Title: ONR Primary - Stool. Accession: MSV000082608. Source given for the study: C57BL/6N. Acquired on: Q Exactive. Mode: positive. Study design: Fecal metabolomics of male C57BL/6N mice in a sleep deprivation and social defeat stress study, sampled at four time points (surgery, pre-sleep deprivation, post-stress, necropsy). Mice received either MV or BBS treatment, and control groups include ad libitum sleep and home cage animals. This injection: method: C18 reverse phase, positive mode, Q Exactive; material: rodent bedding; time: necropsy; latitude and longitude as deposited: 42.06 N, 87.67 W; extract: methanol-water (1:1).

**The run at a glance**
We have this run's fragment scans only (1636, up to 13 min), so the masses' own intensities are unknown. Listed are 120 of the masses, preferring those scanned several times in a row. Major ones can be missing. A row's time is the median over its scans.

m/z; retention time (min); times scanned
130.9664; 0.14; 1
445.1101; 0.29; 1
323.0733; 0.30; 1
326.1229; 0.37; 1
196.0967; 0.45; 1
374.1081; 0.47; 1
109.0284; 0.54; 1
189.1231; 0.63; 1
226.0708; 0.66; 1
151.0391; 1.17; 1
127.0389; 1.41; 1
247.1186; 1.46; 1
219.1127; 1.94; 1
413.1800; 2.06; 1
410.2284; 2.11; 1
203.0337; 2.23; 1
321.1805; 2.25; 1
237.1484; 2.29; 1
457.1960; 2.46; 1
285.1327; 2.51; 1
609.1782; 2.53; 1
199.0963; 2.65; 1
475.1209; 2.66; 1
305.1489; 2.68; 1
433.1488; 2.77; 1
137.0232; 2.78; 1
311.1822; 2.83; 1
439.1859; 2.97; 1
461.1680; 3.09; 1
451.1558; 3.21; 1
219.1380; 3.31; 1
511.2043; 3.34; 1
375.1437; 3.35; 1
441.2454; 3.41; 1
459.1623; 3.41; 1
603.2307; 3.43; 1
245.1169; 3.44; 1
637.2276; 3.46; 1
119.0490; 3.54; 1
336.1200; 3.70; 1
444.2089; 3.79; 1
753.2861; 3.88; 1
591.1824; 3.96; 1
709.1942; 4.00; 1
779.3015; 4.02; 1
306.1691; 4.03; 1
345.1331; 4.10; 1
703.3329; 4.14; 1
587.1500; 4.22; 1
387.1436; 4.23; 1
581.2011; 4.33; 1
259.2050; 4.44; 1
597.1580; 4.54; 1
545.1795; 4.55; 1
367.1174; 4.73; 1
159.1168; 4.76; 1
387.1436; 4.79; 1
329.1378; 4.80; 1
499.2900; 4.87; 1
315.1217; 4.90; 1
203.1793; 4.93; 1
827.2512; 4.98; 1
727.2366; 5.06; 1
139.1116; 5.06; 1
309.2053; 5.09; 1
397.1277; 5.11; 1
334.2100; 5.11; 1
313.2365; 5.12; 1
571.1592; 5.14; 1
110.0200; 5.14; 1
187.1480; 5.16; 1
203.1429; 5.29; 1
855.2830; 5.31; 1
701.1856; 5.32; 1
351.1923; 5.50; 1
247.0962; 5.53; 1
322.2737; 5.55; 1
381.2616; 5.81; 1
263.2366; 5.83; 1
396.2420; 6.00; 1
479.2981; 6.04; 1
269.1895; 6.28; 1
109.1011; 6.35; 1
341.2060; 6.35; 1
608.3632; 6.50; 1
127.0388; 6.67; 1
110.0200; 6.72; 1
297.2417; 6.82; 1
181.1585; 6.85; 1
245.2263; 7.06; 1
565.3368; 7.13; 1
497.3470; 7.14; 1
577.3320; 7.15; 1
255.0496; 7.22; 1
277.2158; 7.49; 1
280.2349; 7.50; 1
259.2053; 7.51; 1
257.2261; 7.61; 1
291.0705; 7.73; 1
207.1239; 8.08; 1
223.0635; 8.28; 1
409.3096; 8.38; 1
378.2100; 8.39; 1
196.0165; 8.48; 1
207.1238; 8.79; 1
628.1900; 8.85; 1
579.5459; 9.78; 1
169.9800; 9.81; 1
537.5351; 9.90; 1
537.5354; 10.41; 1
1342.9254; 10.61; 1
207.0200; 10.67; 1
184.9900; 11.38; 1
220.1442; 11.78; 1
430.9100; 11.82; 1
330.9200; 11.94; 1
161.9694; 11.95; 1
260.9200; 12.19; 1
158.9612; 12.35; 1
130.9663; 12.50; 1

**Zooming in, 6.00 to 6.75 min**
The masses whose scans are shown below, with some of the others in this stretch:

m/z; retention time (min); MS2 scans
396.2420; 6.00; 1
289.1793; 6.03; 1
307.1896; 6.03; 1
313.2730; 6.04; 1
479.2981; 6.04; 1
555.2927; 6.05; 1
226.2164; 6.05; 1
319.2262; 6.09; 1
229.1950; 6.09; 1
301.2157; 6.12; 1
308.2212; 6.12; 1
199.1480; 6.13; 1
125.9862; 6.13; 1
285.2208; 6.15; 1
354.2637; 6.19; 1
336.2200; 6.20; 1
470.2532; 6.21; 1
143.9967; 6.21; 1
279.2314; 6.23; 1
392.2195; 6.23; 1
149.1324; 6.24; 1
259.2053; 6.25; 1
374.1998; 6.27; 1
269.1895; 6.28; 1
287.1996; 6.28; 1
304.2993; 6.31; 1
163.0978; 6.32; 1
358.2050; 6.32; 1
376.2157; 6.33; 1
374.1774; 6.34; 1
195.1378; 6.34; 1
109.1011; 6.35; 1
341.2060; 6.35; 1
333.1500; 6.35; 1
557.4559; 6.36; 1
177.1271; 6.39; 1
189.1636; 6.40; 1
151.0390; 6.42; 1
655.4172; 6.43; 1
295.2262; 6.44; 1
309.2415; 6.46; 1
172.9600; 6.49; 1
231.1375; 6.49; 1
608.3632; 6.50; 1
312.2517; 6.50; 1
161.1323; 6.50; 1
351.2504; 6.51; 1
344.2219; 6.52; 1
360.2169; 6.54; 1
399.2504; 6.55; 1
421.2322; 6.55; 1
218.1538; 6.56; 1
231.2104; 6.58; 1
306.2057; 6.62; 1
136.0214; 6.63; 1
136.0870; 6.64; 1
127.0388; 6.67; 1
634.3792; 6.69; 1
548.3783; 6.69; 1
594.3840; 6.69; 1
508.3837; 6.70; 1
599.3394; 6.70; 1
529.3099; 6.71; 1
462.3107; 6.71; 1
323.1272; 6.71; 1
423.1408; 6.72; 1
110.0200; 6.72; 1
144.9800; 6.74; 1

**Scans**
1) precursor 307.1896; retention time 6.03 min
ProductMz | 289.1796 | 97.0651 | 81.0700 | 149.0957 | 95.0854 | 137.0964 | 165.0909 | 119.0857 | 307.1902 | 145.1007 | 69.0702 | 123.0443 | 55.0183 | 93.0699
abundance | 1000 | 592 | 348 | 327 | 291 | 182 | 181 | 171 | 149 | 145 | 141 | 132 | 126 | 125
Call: The ion is C18H27O4+.
Assigned peaks: 55.0183 C3H3O+; 69.0702 C5H9+; 81.0700 C6H9+; 93.0699 C7H9+; 95.0854 C7H11+; 97.0651 C6H9O+; 119.0857 C9H11+ (C9H16O4 lost); 123.0443 C7H7O2+ (C11H20O2 lost); 137.0964 C9H13O+ (C9H14O3 lost); 145.1007 C11H13+ (C7H14O4 lost); 149.0957 C10H13O+ (C8H14O3 lost); 165.0909 C10H13O2+ (C8H14O2 lost); 289.1796 C18H25O3+ (H2O lost); 307.1902 C18H27O4+ precursor

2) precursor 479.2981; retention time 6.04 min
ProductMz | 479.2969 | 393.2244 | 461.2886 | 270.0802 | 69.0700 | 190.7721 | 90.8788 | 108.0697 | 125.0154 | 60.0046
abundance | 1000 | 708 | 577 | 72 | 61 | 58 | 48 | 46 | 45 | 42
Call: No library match. Formula: undetermined. Mass differences fit H2O to 461.2886. Small ions: 69.0700 C5H9+.

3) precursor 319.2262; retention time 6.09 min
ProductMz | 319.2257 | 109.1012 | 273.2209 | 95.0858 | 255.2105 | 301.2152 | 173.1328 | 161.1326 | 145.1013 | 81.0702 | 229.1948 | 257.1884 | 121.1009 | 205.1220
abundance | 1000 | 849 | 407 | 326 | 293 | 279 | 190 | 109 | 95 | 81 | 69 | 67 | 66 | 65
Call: The ion is C20H31O3+.
Assigned peaks: 81.0702 C6H9+; 95.0858 C7H11+; 109.1012 C8H13+; 121.1009 C9H13+ (C11H18O3 lost); 145.1013 C11H13+ (C9H18O3 lost); 161.1326 C12H17+ (C8H14O3 lost); 173.1328 C13H17+ (C7H14O3 lost); 205.1220 C13H17O2+ (C7H14O lost); 229.1948 C17H25+ (C3H6O3 lost); 255.2105 C19H27+ (CH2O2 + H2O lost); 273.2209 C19H29O+ (CH2O2 lost); 301.2152 C20H29O2+ (H2O lost); 319.2257 C20H31O3+ precursor

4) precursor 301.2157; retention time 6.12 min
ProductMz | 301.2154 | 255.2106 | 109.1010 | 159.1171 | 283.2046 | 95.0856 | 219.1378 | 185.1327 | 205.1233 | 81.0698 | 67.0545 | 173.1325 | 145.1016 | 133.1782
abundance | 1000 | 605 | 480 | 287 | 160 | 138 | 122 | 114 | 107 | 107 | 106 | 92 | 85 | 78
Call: The ion is C20H29O2+.
Assigned peaks: 67.0545 C5H7+; 81.0698 C6H9+; 95.0856 C7H11+; 109.1010 C8H13+ (C12H16O2 lost); 145.1016 C11H13+ (C9H16O2 lost); 159.1171 C12H15+ (C8H14O2 lost); 173.1325 C13H17+ (C7H12O2 lost); 185.1327 C14H17+ (C6H12O2 lost); 219.1378 C14H19O2+ (C6H10 lost); 255.2106 C19H27+ (CH2O2 lost); 283.2046 C20H27O+ (H2O lost); 301.2154 C20H29O2+ precursor

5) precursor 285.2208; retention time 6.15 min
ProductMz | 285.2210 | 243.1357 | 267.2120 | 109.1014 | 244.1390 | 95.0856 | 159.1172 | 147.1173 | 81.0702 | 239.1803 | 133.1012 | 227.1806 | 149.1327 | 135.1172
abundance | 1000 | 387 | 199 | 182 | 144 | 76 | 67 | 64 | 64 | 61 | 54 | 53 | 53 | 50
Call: The ion is C20H29O+.

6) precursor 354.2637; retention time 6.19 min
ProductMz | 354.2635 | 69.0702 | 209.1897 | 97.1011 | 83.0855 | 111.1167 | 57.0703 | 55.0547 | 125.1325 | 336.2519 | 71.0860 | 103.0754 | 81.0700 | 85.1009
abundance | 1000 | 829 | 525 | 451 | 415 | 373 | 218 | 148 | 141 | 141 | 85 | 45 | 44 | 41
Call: The ion is C20H36NO4+.
Assigned peaks: 55.0547 C4H7+; 57.0703 C4H9+; 69.0702 C5H9+; 71.0860 C5H11+; 81.0700 C6H9+; 83.0855 C6H11+; 85.1009 C6H13+; 97.1011 C7H13+; 103.0754 C5H11O2+; 111.1167 C8H15+; 125.1325 C9H17+; 209.1897 C14H25O+ (C6H11NO3 lost); 336.2519 C20H34NO3+ (H2O lost); 354.2635 C20H36NO4+ precursor

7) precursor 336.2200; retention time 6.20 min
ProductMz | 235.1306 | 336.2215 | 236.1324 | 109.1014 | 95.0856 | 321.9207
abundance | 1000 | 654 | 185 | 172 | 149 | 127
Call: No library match. Formula: undetermined. Small ions: 109.1014 C8H13+, 95.0856 C7H11+.

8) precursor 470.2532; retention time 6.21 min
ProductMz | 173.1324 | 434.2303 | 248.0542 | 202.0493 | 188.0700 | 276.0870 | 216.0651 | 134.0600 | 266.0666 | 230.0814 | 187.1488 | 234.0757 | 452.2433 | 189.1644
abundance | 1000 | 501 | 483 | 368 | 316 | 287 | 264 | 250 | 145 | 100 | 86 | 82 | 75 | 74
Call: Likely formula C27H35NO6 ([M+H]+, ion C27H36NO6+).
Assigned peaks: 134.0600 C8H8NO+; 173.1324 C13H17+; 187.1488 C14H19+; 188.0700 C11H10NO2+; 189.1644 C14H21+; 202.0493 C11H8NO3+; 216.0651 C12H10NO3+; 230.0814 C13H12NO3+; 234.0757 C12H12NO4+; 248.0542 C12H10NO5+; 266.0666 C12H12NO6+; 276.0870 C14H14NO5+ (C13H22O lost); 452.2433 C27H34NO5+ (H2O lost)

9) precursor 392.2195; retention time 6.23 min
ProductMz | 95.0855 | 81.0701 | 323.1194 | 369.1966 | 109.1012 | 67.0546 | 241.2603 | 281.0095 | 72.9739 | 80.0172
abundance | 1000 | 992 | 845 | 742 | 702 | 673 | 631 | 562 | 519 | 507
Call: The ion is C20H35KNO4+. Another ion of the same compound would help confirm this.

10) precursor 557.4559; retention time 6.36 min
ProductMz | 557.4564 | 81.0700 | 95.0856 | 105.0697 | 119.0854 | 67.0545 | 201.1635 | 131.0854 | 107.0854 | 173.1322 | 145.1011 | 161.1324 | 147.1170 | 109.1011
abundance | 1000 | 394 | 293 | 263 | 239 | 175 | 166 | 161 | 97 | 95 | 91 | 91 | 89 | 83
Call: The ion is C36H61O4+. Class: Fatty Acyls.
Assigned peaks: 67.0545 C5H7+; 81.0700 C6H9+; 95.0856 C7H11+; 105.0697 C8H9+; 107.0854 C8H11+; 109.1011 C8H13+; 119.0854 C9H11+; 131.0854 C10H11+; 145.1011 C11H13+; 147.1170 C11H15+; 161.1324 C12H17+; 173.1322 C13H17+; 201.1635 C15H21+; 557.4564 C36H61O4+ precursor

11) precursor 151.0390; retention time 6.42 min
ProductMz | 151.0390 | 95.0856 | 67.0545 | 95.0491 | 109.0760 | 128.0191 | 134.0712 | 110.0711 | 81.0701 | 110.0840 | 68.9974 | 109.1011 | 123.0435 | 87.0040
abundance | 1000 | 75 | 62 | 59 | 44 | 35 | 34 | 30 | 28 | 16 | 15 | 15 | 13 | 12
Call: Tentative composition C8H7O3+.

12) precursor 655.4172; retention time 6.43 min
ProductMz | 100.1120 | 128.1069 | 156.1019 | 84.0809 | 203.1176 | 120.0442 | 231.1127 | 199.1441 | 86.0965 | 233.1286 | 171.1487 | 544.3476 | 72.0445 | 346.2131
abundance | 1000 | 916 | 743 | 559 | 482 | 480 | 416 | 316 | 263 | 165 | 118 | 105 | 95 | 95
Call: [M+H]+ of C35H54N6O6; a weak lead is CCC(C)C1NC(=O)C(CC(C)C)NC(=O)C(C)NC(=O)C(CC(C)C)N(C)C(=O)C2CCCCN2C(=O)c2ccccc2NC1=O or something close to it. Class: Carboxylic acids and derivatives.
Assigned peaks: 72.0445 C3H6NO+; 84.0809 C5H10N+; 86.0965 C5H12N+; 100.1120 C6H14N+; 120.0442 C7H6NO+; 128.1069 C7H14NO+; 156.1019 C8H14NO2+; 171.1487 C9H19N2O+; 199.1441 C10H19N2O2+; 203.1176 C12H15N2O+; 231.1127 C13H15N2O2+; 233.1286 C13H17N2O2+; 346.2131 C19H28N3O3+; 544.3476 C29H46N5O5+ (C6H9NO lost)
Structure candidates for C35H54N6O6 [M+H]+, most likely first: 0.41 CCC(C)C1NC(=O)C(CC(C)C)NC(=O)C(C)NC(=O)C(CC(C)C)N(C)C(=O)C2CCCCN2C(=O)c2ccccc2NC1=O; 0.59 other

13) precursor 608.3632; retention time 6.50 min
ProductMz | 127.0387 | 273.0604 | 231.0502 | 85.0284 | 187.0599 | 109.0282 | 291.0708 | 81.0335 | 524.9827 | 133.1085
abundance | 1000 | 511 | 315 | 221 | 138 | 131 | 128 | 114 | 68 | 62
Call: Likely formula C29H50O12 ([M+NH4]+, ion C29H54NO12+).
Assigned peaks: 81.0335 C5H5O+; 85.0284 C4H5O2+; 109.0282 C6H5O2+; 127.0387 C6H7O3+; 187.0599 C8H11O5+; 231.0502 C9H11O7+; 273.0604 C11H13O8+; 291.0708 C11H15O9+

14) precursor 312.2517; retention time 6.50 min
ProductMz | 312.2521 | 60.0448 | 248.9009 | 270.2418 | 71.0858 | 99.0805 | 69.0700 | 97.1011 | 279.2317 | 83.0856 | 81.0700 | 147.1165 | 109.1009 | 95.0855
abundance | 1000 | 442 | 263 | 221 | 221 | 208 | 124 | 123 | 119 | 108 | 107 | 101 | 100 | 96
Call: The ion is C18H34NO3+.
Assigned peaks: 60.0448 C2H6NO+; 69.0700 C5H9+; 71.0858 C5H11+; 81.0700 C6H9+; 83.0856 C6H11+; 95.0855 C7H11+; 97.1011 C7H13+; 99.0805 C6H11O+; 109.1009 C8H13+; 147.1165 C11H15+; 270.2418 C16H32NO2+ (C2H2O lost); 312.2521 C18H34NO3+ precursor

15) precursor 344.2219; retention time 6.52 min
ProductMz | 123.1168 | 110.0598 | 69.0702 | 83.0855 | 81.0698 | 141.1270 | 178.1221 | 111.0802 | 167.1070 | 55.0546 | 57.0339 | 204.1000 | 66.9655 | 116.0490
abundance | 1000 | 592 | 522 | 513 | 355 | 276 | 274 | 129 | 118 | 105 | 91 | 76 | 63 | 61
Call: Tentative composition C21H30NO3+.
Assigned peaks: 55.0546 C4H7+; 57.0339 C3H5O+; 69.0702 C5H9+; 81.0698 C6H9+; 83.0855 C6H11+; 110.0598 C6H8NO+; 111.0802 C7H11O+; 116.0490 C8H6N+; 123.1168 C9H15+; 141.1270 C9H17O+; 167.1070 C10H15O2+ (C11H15NO lost); 178.1221 C11H16NO+ (C10H14O2 lost)

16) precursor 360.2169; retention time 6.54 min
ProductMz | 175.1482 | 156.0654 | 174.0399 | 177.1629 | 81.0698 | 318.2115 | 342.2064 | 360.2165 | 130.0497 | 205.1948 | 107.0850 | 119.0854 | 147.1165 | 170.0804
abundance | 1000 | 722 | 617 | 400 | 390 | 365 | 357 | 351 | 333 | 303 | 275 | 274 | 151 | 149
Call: The ion is C21H30NO4+.
Assigned peaks: 81.0698 C6H9+; 107.0850 C8H11+; 119.0854 C9H11+; 130.0497 C5H8NO3+; 147.1165 C11H15+; 156.0654 C7H10NO3+; 170.0804 C8H12NO3+ (C13H18O lost); 175.1482 C13H19+ (C8H11NO4 lost); 177.1629 C13H21+ (C8H9NO4 lost); 205.1948 C15H25+ (C6H5NO4 lost); 342.2064 C21H28NO3+ (H2O lost); 360.2165 C21H30NO4+ precursor

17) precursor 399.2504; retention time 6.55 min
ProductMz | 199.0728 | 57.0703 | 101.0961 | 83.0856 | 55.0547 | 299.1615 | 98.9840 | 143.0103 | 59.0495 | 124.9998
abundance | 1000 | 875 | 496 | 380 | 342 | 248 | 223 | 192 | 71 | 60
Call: [M+H]+ of C18H39O7P: Tri(butoxyethyl)phosphate, CCCCOCCOP(=O)(OCCOCCCC)OCCOCCCC. Class: Organic phosphoric acids and derivatives.
Assigned peaks: 55.0547 C4H7+; 57.0703 C4H9+ (piece *CCCC); 59.0495 C3H7O+; 83.0856 C6H11+; 98.9840 H4O4P+; 101.0961 C6H13O+ (piece *CCOCCCC); 124.9998 C2H6O4P+; 143.0103 C2H8O5P+; 199.0728 C6H16O5P+; 299.1615 C12H28O6P+ (piece *OP(=O)(OCCOCCCC)OCCOCCCC)
Structure candidates for C18H39O7P [M+H]+, most likely first: 0.97 Tri(butoxyethyl)phosphate, CCCCOCCOP(=O)(OCCOCCCC)OCCOCCCC; 0.03 other

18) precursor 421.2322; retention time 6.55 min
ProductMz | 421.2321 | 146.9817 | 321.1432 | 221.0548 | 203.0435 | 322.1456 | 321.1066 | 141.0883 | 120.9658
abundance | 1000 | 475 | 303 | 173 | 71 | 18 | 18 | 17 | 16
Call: Appears at about the same time as scan 17, and together they fit one molecule, C18H39O7P, as [M+H]+ there and [M+Na]+ here. That would make the ion C18H39NaO7P+.
Assigned peaks: 146.9817 C2H5NaO4P+; 203.0435 C6H13NaO4P+; 221.0548 C6H15NaO5P+; 321.1432 C12H27NaO6P+ (C6H12O lost); 421.2321 C18H39NaO7P+ precursor
Structure candidates for C18H39O7P [M+Na]+, most likely first: 0.17 Tri(butoxyethyl)phosphate, CCCCOCCOP(=O)(OCCOCCCC)OCCOCCCC; 0.83 other

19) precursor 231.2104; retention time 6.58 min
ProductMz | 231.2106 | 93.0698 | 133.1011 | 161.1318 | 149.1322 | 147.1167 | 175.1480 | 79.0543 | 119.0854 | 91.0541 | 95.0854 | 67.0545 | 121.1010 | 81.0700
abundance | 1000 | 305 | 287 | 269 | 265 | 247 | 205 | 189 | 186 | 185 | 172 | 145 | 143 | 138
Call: The ion is C17H27+.
Assigned peaks: 67.0545 C5H7+ (C12H20 lost); 79.0543 C6H7+ (C11H20 lost); 81.0700 C6H9+ (C11H18 lost); 91.0541 C7H7+ (C10H20 lost); 93.0698 C7H9+ (C10H18 lost); 95.0854 C7H11+ (C10H16 lost); 119.0854 C9H11+ (C8H16 lost); 121.1010 C9H13+ (C8H14 lost); 133.1011 C10H13+ (C7H14 lost); 147.1167 C11H15+ (C6H12 lost); 149.1322 C11H17+ (C6H10 lost); 161.1318 C12H17+ (C5H10 lost); 175.1480 C13H19+ (C4H8 lost); 231.2106 C17H27+ precursor

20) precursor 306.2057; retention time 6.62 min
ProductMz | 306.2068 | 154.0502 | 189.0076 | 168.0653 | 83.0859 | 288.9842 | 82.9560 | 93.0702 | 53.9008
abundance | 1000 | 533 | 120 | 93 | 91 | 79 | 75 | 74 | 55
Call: Likely formula C18H27NO3 ([M+H]+, ion C18H28NO3+).
Assigned peaks: 83.0859 C6H11+; 93.0702 C7H9+; 154.0502 C7H8NO3+ (C11H20 lost); 168.0653 C8H10NO3+ (C10H18 lost); 306.2068 C18H28NO3+ precursor
Structure candidates for C18H27NO3 [M+H]+, most likely first: 0.22 C=CC1(C)CC(C)CC(C)C1c1c(OC)ccn(OC)c1=O; 0.07 C=CC1(C)CC(C)CC(C)C1c1c(OC)n(OC)ccc1=O; 0.71 other

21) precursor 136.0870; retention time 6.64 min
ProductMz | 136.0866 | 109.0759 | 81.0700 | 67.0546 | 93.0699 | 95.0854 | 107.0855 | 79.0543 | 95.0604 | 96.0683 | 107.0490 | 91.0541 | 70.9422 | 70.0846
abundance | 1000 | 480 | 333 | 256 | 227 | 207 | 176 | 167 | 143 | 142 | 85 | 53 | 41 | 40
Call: The ion is C7H10N3+.
Assigned peaks: 67.0546 C5H7+ (C2H3N3 lost); 79.0543 C6H7+ (CH3N3 lost); 81.0700 C6H9+ (CHN3 lost); 95.0604 C5H7N2+ (C2H3N lost); 109.0759 C6H9N2+ (HCN lost); 136.0866 C7H10N3+ precursor

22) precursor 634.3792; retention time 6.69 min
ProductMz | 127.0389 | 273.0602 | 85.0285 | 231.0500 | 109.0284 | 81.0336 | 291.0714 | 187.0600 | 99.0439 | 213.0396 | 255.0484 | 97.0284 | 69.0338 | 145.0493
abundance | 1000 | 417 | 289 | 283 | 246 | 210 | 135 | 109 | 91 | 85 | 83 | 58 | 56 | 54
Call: Tentative composition C31H56NO12+.
Assigned peaks: 69.0338 C4H5O+; 81.0336 C5H5O+; 85.0285 C4H5O2+; 97.0284 C5H5O2+; 99.0439 C5H7O2+; 109.0284 C6H5O2+; 127.0389 C6H7O3+; 145.0493 C6H9O4+; 187.0600 C8H11O5+; 213.0396 C9H9O6+; 231.0500 C9H11O7+; 273.0602 C11H13O8+; 291.0714 C11H15O9+

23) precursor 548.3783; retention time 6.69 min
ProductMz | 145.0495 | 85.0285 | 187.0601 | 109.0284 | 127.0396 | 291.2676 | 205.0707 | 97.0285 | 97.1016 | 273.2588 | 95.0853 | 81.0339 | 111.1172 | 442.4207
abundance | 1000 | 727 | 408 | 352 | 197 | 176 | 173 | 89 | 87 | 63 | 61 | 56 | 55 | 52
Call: Tentative composition C28H54NO9+.
Assigned peaks: 81.0339 C5H5O+; 85.0285 C4H5O2+; 95.0853 C7H11+; 97.0285 C5H5O2+; 97.1016 C7H13+; 109.0284 C6H5O2+; 111.1172 C8H15+; 127.0396 C6H7O3+; 145.0495 C6H9O4+; 187.0601 C8H11O5+; 205.0707 C8H13O6+; 291.2676 C20H35O+

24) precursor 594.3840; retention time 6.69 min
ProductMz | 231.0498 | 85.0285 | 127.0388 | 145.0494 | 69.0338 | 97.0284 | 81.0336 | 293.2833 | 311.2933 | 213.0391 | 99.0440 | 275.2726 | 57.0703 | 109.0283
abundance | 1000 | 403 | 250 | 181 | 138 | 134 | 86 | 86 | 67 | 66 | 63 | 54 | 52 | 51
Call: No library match. Formula: undetermined. Small ions: 145.0494 C6H9O4+, 127.0388 C6H7O3+, 109.0283 C6H5O2+, 99.0440 C5H7O2+, 97.0284 C5H5O2+, 85.0285 C4H5O2+, 81.0336 C5H5O+, 69.0338 C4H5O+, 57.0703 C4H9+.

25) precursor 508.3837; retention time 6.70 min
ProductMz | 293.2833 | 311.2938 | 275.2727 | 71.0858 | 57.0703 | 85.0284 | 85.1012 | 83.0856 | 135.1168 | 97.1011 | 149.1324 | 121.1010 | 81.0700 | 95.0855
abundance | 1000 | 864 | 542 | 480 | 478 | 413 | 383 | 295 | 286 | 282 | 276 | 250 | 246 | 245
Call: Tentative composition C26H54NO8+. This spectrum alone may not be enough to confirm it.
Assigned peaks: 57.0703 C4H9+; 71.0858 C5H11+; 81.0700 C6H9+; 83.0856 C6H11+; 85.0284 C4H5O2+; 85.1012 C6H13+; 95.0855 C7H11+; 97.1011 C7H13+; 121.1010 C9H13+; 135.1168 C10H15+; 149.1324 C11H17+; 275.2727 C20H35+; 311.2938 C20H39O2+ (C6H15NO6 lost)
Structure candidates for C26H50O8 [M+NH4]+, most likely first: 0.25 CCCCC(CC)C(=O)OCCOCCOCCOCCOCCOC(=O)C(CC)CCCC; 0.75 other

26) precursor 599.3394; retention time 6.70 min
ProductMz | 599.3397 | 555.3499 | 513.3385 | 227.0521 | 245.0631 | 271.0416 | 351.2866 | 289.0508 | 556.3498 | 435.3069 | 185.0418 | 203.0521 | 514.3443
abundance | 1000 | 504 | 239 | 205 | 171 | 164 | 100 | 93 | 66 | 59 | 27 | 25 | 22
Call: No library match. Formula: undetermined. Mass differences fit CO2 to 555.3499, C3H2O3 to 513.3385.

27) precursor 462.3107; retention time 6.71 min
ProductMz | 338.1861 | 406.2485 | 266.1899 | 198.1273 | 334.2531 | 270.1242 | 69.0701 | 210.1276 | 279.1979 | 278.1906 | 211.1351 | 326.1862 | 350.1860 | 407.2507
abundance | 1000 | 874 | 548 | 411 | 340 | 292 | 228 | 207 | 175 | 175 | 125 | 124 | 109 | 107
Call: C29H39N3O2, [M+H]+: echinulin or an isomer (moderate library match). C=CC(C)(C)c1[nH]c2c(CC=C(C)C)cc(CC=C(C)C)cc2c1CC1NC(=O)C(C)NC1=O. Class: Carboxylic acids and derivatives.
Assigned peaks: 198.1273 C14H16N+; 210.1276 C15H16N+; 211.1351 C15H17N+•; 266.1899 C19H24N+ (C10H16N2O2 lost); 270.1242 C15H16N3O2+ (C14H24 lost); 278.1906 C20H24N+ (C9H16N2O2 lost); 279.1979 C20H25N+•; 326.1862 C19H24N3O2+ (C10H16 lost); 334.2531 C24H32N+ (C5H8N2O2 lost); 338.1861 C20H24N3O2+ (C9H16 lost); 350.1860 C21H24N3O2+ (C8H16 lost); 406.2485 C25H32N3O2+ (C4H8 lost)

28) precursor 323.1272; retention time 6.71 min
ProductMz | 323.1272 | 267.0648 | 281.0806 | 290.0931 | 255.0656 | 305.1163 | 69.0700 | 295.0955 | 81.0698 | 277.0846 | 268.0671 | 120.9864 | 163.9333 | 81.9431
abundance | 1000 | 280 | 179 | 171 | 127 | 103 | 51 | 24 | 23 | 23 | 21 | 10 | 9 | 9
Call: Level 4: C20H19O4+.
Assigned peaks: 69.0700 C5H9+; 81.0698 C6H9+; 255.0656 C15H11O4+ (C5H8 lost); 267.0648 C16H11O4+ (C4H8 lost); 281.0806 C17H13O4+ (C3H6 lost); 290.0931 C19H14O3+•; 295.0955 C18H15O4+ (C2H4 lost); 305.1163 C20H17O3+ (H2O lost); 323.1272 C20H19O4+ precursor

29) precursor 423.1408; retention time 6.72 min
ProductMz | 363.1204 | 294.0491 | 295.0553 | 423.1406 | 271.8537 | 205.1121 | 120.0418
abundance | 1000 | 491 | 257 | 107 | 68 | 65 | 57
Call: Tentative composition C22H24NaO7+.
Assigned peaks: 294.0491 C15H11NaO5+•; 363.1204 C20H20NaO5+ (C2H4O2 lost); 423.1406 C22H24NaO7+ precursor

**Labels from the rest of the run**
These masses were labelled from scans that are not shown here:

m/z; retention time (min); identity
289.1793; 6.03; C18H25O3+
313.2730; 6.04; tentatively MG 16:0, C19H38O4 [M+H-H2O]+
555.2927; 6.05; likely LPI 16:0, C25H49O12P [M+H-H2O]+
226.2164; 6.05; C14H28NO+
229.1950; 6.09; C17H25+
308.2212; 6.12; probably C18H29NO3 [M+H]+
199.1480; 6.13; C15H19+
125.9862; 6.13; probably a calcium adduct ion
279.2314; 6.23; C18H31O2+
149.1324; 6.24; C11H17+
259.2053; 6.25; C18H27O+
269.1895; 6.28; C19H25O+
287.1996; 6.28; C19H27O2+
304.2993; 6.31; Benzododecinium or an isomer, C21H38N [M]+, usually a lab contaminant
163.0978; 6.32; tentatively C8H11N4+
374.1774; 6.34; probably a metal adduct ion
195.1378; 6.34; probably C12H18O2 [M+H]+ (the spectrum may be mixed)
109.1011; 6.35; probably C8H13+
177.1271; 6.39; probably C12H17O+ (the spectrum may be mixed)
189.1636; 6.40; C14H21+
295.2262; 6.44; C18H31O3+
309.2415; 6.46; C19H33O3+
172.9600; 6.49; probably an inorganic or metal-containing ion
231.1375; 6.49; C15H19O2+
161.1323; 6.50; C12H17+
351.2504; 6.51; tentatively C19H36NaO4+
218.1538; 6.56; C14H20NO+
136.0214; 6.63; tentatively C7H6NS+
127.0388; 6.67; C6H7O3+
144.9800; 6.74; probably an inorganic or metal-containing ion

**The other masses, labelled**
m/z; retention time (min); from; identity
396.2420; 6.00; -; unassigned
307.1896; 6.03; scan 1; C18H27O4+
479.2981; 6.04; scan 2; unassigned
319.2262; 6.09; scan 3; C20H31O3+
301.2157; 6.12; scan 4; C20H29O2+
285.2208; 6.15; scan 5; probably C20H29O+
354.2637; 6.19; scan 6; C20H36NO4+
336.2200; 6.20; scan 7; unassigned
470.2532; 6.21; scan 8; probably C27H35NO6 [M+H]+
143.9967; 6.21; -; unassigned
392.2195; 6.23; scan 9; probably C20H35KNO4+
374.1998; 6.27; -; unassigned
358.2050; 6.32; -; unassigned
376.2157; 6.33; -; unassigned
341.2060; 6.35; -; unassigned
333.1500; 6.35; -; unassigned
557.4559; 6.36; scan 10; C36H61O4+
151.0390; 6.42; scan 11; tentatively C8H7O3+
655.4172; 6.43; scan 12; tentatively CCC(C)C1NC(=O)C(CC(C)C)NC(=O)C(C)NC(=O)C(CC(C)C)N(C)C(=O)C2CCCCN2C(=O)c2ccccc2NC1=O or an isomer, C35H54N6O6 [M+H]+
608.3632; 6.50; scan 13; probably C29H50O12 [M+NH4]+
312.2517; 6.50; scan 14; C18H34NO3+
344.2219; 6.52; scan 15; tentatively C21H30NO3+
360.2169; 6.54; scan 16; C21H30NO4+
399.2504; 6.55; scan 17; Tri(butoxyethyl)phosphate, C18H39O7P [M+H]+, usually a lab contaminant
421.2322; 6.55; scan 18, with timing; probably [M+Na]+ of the molecule that gives 399.2504 (Tri(butoxyethyl)phosphate), usually a lab contaminant
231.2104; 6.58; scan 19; C17H27+
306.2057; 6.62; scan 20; probably C18H27NO3 [M+H]+
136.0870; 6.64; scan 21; C7H10N3+
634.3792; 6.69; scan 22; tentatively C31H56NO12+
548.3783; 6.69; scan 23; tentatively C28H54NO9+
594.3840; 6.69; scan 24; unassigned
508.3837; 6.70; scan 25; tentatively C26H54NO8+
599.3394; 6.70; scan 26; unassigned
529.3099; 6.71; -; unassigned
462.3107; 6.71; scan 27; tentatively echinulin or an isomer, C29H39N3O2 [M+H]+
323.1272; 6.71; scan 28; C20H19O4+
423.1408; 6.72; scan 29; tentatively C22H24NaO7+
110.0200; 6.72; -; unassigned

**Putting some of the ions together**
- At 6.55 min, 2 masses probably come from one molecule, Tri(butoxyethyl)phosphate (C18H39O7P), usually a lab contaminant: 399.2504 [M+H]+ and 421.2322 [M+Na]+.